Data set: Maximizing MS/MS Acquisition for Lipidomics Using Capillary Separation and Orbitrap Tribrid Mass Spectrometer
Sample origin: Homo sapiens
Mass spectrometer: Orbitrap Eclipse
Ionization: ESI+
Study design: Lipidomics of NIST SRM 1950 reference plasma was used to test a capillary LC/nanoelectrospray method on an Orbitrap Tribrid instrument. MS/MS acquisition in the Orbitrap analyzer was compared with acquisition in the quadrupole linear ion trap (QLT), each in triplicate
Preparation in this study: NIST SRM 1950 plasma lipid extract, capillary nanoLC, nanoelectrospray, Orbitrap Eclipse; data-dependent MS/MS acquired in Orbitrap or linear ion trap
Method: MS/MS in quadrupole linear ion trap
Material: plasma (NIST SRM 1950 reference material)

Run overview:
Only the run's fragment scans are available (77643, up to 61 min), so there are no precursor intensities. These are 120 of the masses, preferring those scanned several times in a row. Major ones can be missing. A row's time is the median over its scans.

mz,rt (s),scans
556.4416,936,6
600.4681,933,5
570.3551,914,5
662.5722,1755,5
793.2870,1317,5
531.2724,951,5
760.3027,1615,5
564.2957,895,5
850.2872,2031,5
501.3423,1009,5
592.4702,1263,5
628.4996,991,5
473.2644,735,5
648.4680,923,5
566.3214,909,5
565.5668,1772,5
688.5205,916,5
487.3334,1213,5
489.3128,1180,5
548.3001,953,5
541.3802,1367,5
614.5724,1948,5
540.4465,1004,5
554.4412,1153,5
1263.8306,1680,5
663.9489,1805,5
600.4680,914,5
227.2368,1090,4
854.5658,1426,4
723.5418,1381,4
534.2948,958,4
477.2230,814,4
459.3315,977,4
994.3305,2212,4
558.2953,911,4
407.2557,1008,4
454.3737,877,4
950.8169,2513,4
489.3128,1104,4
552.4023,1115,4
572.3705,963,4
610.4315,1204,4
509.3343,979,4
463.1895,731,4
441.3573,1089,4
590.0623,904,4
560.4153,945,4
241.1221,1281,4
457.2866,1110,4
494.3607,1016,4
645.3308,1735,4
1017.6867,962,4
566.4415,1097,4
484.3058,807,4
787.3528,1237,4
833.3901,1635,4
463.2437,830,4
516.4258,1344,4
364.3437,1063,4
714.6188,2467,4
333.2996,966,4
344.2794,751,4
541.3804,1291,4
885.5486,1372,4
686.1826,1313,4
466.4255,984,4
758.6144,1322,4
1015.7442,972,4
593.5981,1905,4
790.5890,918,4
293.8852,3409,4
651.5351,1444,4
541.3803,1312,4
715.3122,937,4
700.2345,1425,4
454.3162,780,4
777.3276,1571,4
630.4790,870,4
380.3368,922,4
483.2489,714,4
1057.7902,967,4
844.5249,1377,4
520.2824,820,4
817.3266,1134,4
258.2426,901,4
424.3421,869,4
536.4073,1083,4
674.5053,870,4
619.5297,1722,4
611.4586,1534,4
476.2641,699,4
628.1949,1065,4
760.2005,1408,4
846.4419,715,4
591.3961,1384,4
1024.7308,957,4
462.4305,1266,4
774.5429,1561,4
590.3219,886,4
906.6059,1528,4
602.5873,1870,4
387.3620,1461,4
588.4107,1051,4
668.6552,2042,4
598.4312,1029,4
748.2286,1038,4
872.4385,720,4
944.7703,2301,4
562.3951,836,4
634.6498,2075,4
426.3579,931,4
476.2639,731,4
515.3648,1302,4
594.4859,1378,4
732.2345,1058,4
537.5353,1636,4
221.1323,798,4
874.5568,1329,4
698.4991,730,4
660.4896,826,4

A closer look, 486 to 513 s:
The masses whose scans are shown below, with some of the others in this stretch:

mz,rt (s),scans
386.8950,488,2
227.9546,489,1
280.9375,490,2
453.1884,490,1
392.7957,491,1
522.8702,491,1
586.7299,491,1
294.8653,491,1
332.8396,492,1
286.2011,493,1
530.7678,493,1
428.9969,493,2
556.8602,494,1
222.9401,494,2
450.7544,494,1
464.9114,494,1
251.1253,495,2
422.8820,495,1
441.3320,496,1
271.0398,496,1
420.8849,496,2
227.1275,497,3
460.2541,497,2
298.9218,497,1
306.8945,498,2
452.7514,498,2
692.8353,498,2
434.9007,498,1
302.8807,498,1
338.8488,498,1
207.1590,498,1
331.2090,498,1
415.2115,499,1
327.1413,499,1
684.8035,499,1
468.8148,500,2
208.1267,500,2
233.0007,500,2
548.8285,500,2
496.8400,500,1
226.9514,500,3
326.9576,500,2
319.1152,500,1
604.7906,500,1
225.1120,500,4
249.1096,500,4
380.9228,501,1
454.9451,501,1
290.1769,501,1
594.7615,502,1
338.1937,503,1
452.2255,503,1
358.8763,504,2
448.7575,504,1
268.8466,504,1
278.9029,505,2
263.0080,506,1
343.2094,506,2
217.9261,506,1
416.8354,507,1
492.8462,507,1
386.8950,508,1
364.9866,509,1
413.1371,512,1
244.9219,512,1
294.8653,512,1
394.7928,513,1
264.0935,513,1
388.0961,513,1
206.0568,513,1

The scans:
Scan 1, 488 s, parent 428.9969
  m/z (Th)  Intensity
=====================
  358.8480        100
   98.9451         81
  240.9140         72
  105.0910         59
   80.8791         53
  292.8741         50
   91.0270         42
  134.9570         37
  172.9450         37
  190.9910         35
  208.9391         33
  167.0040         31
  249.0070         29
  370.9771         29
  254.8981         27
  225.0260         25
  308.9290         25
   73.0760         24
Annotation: Reads as inorganic or metal-containing ion. Confidence 0.65.

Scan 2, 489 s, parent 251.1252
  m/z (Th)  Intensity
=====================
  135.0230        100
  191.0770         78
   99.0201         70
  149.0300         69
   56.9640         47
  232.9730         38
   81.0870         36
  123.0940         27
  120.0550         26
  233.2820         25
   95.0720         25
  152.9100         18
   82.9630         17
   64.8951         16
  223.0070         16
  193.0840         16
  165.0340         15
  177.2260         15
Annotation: Best ion formula, uncertain: C12H20NaO4+.

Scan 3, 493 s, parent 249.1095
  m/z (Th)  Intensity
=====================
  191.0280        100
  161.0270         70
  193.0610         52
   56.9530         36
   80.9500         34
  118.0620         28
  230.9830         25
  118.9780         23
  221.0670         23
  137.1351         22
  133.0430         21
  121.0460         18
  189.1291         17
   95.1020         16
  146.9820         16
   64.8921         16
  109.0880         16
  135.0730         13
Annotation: Best ion formula, uncertain: C12H18NaO4+.

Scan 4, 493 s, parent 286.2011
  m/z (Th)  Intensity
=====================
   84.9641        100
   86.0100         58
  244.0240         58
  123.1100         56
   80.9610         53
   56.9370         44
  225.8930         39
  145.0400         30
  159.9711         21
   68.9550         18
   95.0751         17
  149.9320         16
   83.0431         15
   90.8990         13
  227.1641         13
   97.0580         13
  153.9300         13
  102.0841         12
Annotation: Best ion formula, uncertain: C15H28NO4+. Some main peaks are unassigned, so the spectrum may be mixed.

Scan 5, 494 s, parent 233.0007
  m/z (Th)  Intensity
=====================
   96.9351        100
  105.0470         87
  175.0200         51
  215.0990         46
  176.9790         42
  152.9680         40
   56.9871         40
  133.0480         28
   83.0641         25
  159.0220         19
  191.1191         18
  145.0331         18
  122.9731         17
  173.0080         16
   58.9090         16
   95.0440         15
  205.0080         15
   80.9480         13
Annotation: Not annotated.

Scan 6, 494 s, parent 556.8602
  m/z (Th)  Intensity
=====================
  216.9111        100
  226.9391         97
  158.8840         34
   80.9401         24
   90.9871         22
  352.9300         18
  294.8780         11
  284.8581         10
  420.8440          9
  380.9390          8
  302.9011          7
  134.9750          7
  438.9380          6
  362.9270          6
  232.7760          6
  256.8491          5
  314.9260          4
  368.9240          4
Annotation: Reads as inorganic or metal-containing ion. Confidence 0.65.

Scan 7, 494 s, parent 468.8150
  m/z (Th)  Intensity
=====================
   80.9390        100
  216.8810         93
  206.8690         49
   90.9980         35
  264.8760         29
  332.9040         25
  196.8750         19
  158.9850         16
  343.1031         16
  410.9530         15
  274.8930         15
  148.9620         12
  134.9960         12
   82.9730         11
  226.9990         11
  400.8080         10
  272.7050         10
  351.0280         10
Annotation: Reads as inorganic or metal-containing ion. Confidence 0.65.

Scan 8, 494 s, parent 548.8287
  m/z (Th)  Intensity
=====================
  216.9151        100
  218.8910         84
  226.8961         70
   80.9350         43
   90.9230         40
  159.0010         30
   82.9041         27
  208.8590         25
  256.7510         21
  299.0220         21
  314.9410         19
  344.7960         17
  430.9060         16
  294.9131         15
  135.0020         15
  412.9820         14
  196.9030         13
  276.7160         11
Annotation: Reads as inorganic or metal-containing ion. Confidence 0.65.

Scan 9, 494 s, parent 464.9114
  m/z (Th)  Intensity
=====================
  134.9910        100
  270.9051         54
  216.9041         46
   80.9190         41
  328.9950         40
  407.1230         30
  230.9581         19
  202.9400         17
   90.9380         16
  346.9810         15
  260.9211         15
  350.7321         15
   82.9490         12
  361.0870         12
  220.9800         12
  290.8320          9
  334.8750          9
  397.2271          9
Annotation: Reads as inorganic or metal-containing ion. Confidence 0.65.

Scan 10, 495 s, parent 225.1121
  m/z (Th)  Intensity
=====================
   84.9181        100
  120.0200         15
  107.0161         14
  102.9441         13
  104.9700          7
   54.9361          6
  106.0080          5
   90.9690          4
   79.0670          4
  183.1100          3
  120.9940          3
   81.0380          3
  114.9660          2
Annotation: The ion is C12H17O4+. A better scan would help confirm this. Some main peaks are unassigned, so the spectrum may be mixed.

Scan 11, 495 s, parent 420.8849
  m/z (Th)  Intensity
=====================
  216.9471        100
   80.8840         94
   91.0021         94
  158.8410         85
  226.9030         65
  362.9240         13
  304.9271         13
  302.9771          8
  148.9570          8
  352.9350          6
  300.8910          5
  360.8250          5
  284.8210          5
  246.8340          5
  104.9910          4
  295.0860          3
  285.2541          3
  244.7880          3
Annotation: Reads as inorganic or metal-containing ion. Confidence 0.65.

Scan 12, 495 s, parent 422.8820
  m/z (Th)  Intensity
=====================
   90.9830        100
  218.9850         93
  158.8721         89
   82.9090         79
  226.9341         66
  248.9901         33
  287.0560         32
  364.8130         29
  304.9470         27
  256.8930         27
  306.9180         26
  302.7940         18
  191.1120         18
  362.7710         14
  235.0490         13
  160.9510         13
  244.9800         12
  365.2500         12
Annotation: Reads as inorganic or metal-containing ion. Confidence 0.65.

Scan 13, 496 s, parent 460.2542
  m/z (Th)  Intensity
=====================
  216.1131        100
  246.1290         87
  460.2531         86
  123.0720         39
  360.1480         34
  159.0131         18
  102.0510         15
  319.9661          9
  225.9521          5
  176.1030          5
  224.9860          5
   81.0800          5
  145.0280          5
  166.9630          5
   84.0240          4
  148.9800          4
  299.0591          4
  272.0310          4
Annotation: Best ion formula, uncertain: C22H38NO9+. A better scan would help confirm this.

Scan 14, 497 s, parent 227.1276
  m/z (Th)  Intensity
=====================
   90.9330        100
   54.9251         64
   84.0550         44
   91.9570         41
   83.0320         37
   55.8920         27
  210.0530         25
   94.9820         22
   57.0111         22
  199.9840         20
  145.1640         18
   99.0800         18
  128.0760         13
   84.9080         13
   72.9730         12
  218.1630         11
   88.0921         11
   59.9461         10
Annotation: Unassigned.

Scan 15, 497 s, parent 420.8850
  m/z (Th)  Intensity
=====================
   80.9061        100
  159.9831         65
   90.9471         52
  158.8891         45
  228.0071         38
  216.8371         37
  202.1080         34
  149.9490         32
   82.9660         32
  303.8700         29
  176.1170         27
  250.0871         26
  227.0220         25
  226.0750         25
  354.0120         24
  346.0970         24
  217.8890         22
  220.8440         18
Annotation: Reads as inorganic or metal-containing ion. A better scan would help confirm this. Confidence 0.78.

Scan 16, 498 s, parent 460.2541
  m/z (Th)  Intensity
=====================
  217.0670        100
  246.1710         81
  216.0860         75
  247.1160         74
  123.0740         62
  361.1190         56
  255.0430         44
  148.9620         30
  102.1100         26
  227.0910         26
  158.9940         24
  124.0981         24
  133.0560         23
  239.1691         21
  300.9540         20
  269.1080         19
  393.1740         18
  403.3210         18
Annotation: Best ion formula, uncertain: C22H38NO9+. A better scan would help confirm this. Some main peaks are unassigned, so the spectrum may be mixed.

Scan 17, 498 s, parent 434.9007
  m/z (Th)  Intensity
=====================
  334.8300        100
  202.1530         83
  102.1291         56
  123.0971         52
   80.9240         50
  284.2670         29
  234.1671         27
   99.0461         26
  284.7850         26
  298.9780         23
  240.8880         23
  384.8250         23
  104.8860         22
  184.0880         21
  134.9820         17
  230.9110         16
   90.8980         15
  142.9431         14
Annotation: Reads as inorganic or metal-containing ion. Confidence 0.65.

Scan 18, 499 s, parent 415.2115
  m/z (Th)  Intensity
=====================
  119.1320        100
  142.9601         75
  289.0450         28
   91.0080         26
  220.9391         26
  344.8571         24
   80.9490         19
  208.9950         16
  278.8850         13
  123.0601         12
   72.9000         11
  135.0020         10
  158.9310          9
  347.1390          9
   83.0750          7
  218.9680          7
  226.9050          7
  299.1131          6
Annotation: Best ion formula, uncertain: C24H31O6+. A better scan would help confirm this. Some main peaks are unassigned, so the spectrum may be mixed.

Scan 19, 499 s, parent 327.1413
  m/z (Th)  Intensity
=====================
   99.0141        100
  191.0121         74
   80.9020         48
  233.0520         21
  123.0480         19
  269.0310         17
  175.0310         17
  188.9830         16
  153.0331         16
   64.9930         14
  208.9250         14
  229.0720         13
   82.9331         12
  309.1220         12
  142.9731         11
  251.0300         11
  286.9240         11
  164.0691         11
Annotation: Not annotated.

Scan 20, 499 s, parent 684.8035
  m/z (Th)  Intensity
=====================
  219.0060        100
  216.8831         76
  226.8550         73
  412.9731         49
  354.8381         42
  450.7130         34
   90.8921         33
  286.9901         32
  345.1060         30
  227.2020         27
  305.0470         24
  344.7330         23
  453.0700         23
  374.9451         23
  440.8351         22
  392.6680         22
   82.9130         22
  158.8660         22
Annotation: Reads as inorganic or metal-containing ion. Confidence 0.65.

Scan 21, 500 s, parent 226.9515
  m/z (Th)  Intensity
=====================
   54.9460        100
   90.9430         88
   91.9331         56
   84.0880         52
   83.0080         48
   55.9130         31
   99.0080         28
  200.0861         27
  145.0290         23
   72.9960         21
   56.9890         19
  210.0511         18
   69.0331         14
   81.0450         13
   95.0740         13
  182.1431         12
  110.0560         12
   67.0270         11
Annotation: No confident match or formula.

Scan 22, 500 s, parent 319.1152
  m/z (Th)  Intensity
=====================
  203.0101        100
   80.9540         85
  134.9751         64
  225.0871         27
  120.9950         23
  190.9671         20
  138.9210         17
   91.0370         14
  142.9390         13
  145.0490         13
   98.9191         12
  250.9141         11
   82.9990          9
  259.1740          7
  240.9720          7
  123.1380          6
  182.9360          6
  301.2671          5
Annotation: Best ion formula, uncertain: C15H20NaO6+. Some main peaks are unassigned, so the spectrum may be mixed.

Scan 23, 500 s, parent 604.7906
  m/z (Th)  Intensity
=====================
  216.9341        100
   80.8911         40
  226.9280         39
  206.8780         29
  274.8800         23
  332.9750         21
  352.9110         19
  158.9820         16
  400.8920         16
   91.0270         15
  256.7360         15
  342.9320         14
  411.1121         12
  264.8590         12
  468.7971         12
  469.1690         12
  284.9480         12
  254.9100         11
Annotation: Reads as inorganic or metal-containing ion. Confidence 0.65.

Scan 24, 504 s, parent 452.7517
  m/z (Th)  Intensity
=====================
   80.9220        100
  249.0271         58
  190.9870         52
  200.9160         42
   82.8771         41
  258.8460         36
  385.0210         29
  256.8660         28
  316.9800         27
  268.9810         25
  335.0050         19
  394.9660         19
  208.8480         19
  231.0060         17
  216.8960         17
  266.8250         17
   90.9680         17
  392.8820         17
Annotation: Reads as inorganic or metal-containing ion. Confidence 0.65.

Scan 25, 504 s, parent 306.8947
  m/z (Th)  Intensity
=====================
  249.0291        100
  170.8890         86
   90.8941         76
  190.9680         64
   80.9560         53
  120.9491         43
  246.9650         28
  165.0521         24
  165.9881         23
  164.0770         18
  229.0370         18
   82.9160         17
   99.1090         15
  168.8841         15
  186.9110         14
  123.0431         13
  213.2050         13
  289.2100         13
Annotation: Reads as inorganic or metal-containing ion. Confidence 0.65.

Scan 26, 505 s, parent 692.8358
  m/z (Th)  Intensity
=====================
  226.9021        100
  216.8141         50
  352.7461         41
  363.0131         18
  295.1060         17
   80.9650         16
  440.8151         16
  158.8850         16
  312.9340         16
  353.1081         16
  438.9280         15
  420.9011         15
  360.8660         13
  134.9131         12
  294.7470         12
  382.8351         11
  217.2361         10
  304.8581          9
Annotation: Reads as inorganic or metal-containing ion. Confidence 0.65.

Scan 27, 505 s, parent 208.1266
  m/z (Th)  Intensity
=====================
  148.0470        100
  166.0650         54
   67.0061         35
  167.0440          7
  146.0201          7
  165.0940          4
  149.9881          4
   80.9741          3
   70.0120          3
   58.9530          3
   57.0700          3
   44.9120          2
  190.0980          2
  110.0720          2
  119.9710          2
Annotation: Unassigned.

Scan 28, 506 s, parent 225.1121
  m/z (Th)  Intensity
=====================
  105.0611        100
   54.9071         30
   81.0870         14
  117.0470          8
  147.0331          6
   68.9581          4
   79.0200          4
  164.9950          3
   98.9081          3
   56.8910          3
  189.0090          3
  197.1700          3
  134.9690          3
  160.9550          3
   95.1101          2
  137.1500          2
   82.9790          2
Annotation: The ion is C12H17O4+. A better scan would help confirm this. Some main peaks are unassigned, so the spectrum may be mixed.

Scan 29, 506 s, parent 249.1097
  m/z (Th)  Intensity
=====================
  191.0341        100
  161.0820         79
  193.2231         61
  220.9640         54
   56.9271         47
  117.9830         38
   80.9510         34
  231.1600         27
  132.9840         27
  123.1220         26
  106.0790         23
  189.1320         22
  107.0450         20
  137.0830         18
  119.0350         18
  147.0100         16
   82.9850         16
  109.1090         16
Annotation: Best ion formula, uncertain: C12H18NaO4+. A better scan would help confirm this.

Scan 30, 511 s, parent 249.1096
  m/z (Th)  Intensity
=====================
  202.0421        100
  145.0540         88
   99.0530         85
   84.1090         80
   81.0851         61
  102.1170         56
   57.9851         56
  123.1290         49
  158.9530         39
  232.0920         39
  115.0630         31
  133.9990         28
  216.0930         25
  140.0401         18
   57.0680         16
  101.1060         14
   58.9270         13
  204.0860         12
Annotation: Best ion formula, uncertain: C12H18NaO4+. A better scan would help confirm this. Some main peaks are unassigned, so the spectrum may be mixed.

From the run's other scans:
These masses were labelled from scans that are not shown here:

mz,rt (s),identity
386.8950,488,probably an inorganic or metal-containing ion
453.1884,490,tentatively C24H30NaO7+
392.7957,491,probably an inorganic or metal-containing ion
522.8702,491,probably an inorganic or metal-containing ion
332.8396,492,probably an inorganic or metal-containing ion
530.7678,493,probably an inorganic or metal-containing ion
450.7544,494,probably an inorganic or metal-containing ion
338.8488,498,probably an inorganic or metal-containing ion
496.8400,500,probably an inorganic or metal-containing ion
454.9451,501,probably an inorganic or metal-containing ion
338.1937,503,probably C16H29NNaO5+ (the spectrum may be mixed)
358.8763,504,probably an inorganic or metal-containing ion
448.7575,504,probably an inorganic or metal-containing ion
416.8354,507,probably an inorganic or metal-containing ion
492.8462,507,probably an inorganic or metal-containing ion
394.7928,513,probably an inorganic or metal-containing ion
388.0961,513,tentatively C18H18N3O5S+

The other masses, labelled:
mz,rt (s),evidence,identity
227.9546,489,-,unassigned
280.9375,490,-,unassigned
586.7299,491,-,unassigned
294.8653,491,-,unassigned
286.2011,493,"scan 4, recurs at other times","tentatively C15H28NO4+ (the spectrum may be mixed) (perhaps background, or a peak's tail)"
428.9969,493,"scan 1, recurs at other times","probably an inorganic or metal-containing ion (perhaps background, or a peak's tail)"
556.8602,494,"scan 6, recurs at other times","probably an inorganic or metal-containing ion (perhaps background, or a peak's tail)"
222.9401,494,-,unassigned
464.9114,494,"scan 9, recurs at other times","probably an inorganic or metal-containing ion (perhaps background, or a peak's tail)"
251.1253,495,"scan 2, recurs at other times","tentatively C12H20NaO4+ (perhaps background, or a peak's tail)"
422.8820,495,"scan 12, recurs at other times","probably an inorganic or metal-containing ion (perhaps background, or a peak's tail)"
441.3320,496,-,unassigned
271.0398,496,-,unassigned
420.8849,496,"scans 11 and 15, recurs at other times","probably an inorganic or metal-containing ion (perhaps background, or a peak's tail)"
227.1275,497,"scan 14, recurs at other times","unassigned (perhaps background, or a peak's tail)"
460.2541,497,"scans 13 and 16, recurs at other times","tentatively C22H38NO9+ (perhaps background, or a peak's tail)"
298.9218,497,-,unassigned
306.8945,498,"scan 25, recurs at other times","probably an inorganic or metal-containing ion (perhaps background, or a peak's tail)"
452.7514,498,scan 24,probably an inorganic or metal-containing ion
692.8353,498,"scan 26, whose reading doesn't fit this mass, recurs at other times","unassigned (perhaps background, or a peak's tail)"
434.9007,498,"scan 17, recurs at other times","probably an inorganic or metal-containing ion (perhaps background, or a peak's tail)"
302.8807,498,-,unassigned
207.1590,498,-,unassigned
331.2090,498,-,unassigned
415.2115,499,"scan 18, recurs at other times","tentatively C24H31O6+ (the spectrum may be mixed) (perhaps background, or a peak's tail)"
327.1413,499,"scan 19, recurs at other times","unassigned (perhaps background, or a peak's tail)"
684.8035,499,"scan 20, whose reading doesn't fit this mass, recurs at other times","unassigned (perhaps background, or a peak's tail)"
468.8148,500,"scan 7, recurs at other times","probably an inorganic or metal-containing ion (perhaps background, or a peak's tail)"
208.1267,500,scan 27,unassigned
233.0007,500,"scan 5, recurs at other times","unassigned (perhaps background, or a peak's tail)"
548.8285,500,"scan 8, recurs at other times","probably an inorganic or metal-containing ion (perhaps background, or a peak's tail)"
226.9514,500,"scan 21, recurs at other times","unassigned (perhaps background, or a peak's tail)"
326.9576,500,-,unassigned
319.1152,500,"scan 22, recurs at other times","tentatively C15H20NaO6+ (the spectrum may be mixed) (perhaps background, or a peak's tail)"
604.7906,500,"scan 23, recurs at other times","probably an inorganic or metal-containing ion (perhaps background, or a peak's tail)"
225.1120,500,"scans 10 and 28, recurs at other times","probably C12H17O4+ (the spectrum may be mixed) (perhaps background, or a peak's tail)"
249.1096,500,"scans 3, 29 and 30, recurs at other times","tentatively C12H18NaO4+ (perhaps background, or a peak's tail)"
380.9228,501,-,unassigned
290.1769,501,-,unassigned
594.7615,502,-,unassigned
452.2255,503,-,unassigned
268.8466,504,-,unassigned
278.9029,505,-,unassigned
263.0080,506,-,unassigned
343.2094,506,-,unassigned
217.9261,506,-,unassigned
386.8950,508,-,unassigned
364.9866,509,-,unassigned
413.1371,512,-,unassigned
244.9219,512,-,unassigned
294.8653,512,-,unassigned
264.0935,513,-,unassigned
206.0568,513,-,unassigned